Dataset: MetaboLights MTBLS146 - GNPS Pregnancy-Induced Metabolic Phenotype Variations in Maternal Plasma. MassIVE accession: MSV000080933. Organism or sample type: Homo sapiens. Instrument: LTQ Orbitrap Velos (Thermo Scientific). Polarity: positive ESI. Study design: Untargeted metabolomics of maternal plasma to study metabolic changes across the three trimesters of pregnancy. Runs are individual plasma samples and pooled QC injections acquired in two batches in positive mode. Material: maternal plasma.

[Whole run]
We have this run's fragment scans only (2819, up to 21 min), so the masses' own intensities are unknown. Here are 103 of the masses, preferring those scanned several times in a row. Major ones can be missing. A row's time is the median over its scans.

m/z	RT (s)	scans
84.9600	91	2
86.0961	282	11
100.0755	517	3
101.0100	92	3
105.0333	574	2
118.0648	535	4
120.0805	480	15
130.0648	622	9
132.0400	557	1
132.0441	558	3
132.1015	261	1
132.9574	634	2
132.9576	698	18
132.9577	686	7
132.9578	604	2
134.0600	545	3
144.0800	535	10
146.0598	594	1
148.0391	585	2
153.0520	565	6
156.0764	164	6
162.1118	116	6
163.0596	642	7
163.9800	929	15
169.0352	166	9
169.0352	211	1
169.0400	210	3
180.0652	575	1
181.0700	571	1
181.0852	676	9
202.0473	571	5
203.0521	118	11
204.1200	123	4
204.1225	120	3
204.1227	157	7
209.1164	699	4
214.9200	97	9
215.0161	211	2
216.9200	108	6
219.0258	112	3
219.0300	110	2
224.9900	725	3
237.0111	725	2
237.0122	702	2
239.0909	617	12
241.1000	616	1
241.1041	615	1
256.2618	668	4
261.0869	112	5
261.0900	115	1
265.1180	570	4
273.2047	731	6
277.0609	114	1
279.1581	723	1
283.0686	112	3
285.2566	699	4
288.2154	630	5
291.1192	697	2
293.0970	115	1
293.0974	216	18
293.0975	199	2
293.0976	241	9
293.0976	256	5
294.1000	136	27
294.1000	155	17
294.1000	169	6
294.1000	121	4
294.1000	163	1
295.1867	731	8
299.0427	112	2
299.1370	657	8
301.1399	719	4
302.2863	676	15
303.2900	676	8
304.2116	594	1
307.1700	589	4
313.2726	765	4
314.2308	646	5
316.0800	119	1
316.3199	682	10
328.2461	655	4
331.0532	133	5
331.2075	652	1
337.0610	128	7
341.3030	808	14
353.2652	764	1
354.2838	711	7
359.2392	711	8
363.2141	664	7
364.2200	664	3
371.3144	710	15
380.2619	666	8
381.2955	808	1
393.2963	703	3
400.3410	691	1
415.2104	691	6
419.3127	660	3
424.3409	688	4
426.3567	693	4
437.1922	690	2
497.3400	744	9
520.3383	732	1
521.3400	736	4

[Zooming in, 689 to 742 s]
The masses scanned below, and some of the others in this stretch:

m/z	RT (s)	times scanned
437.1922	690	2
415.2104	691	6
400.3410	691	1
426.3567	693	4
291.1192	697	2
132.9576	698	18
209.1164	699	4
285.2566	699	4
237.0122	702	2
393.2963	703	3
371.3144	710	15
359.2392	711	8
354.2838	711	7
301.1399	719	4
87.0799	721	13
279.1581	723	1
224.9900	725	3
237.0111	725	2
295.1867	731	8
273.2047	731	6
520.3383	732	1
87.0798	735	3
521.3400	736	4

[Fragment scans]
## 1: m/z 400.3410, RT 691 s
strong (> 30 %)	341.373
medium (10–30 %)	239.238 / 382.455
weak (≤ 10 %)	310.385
Ion formula probably C23H46NO4+. A better scan would help confirm this. Some main peaks are unassigned, so the spectrum may be mixed.

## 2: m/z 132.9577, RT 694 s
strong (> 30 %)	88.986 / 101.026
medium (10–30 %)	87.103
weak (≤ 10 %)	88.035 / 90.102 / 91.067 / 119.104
Reads as inorganic or metal-containing ion. A better scan would help confirm this.

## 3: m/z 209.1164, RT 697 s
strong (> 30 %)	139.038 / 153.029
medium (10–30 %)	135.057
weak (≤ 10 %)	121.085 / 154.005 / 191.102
Ion formula probably C12H17O3+. A better scan would help confirm this. Some main peaks are unassigned, so the spectrum may be mixed.

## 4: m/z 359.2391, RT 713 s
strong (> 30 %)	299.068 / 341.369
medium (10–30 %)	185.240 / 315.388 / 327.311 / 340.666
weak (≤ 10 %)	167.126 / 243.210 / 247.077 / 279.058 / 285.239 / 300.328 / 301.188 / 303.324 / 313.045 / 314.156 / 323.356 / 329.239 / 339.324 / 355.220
Reads as siloxane background ion. A better scan would help confirm this.

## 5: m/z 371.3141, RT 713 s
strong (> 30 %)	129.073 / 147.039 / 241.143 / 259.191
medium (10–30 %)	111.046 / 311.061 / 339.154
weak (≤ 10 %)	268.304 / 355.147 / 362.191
Ion formula probably C22H43O4+. A better scan would help confirm this. Some main peaks are unassigned, so the spectrum may be mixed.

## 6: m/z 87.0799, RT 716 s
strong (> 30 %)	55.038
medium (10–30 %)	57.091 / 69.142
Ion formula probably C5H11O+. A better scan would help confirm this. Some main peaks are unassigned, so the spectrum may be mixed.

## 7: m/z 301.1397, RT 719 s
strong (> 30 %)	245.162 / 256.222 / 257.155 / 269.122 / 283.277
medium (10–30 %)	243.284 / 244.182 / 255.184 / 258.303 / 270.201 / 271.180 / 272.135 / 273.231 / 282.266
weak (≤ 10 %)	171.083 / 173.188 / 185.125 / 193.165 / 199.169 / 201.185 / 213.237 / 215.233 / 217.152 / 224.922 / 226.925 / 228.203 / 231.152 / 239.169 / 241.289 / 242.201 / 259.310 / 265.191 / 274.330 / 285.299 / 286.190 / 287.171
Ion formula C16H22NaO4+; adduct and structure open. Another ion of the same compound would help confirm this. Some main peaks are unassigned, so the spectrum may be mixed.

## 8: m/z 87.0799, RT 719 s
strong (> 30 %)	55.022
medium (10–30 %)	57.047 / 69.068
Ion formula probably C5H11O+. A better scan would help confirm this. Some main peaks are unassigned, so the spectrum may be mixed.

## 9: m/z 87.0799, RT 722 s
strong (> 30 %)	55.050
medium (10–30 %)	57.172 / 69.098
Ion formula C5H11O+; adduct and structure open. A better scan would help confirm this. Some main peaks are unassigned, so the spectrum may be mixed.

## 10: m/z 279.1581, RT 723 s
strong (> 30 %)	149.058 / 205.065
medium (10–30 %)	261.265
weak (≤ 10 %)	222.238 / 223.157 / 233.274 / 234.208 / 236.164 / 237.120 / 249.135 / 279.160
Ion formula probably C16H23O4+. A better scan would help confirm this. Some main peaks are unassigned, so the spectrum may be mixed.

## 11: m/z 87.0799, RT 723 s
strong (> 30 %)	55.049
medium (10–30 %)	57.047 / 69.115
Ion formula probably C5H11O+. A better scan would help confirm this. Some main peaks are unassigned, so the spectrum may be mixed.

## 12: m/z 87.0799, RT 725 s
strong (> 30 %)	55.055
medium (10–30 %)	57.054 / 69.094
Ion formula C5H11O+; adduct and structure open. A better scan would help confirm this.
Fragment ions:
- m/z 55.055 C4H7+ loss of CH4O
Ranked candidates for C5H10O [M+H]+:
- 0.20 Isovaleraldehyde, CC(C)CC=O
- 0.06 2-methylbutanal, CCC(C)C=O
- 0.05 2-Pentanone, CCCC(C)=O
- 0.03 3-Pentanone, CCC(=O)CC
- 0.66 not listed

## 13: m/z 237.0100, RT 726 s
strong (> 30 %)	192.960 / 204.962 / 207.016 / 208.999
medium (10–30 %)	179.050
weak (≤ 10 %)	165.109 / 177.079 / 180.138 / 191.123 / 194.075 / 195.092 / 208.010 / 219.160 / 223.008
Reads as inorganic or metal-containing ion. A better scan would help confirm this.

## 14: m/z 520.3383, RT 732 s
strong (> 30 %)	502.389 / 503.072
Ion formula probably C26H51NO7P+. A better scan would help confirm this. Some main peaks are unassigned, so the spectrum may be mixed.

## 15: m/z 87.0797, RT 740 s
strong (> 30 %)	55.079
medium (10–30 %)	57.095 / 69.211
Ion formula probably C5H11O+. A better scan would help confirm this. Some main peaks are unassigned, so the spectrum may be mixed.

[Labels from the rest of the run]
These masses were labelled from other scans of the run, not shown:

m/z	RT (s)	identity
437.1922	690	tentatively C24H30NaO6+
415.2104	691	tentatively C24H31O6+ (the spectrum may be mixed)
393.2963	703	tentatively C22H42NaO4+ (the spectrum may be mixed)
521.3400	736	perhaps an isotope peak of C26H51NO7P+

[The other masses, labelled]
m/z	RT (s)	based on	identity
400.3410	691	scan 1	tentatively C23H46NO4+ (the spectrum may be mixed)
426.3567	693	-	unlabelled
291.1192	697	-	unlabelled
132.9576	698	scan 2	probably an inorganic or metal-containing ion
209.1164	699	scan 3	tentatively C12H17O3+ (the spectrum may be mixed)
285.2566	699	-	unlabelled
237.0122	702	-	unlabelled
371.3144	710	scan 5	tentatively C22H43O4+ (the spectrum may be mixed)
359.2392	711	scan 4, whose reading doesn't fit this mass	unlabelled
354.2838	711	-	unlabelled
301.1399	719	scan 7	probably C16H22NaO4+ (the spectrum may be mixed)
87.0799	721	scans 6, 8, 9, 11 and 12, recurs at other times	tentatively C5H11O+ (the spectrum may be mixed) (perhaps background, or a peak's tail)
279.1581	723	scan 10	tentatively C16H23O4+ (the spectrum may be mixed)
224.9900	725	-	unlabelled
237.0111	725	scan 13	probably an inorganic or metal-containing ion
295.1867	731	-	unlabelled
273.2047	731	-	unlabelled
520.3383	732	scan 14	tentatively C26H51NO7P+ (the spectrum may be mixed)
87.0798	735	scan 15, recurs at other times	tentatively C5H11O+ (the spectrum may be mixed) (perhaps background, or a peak's tail)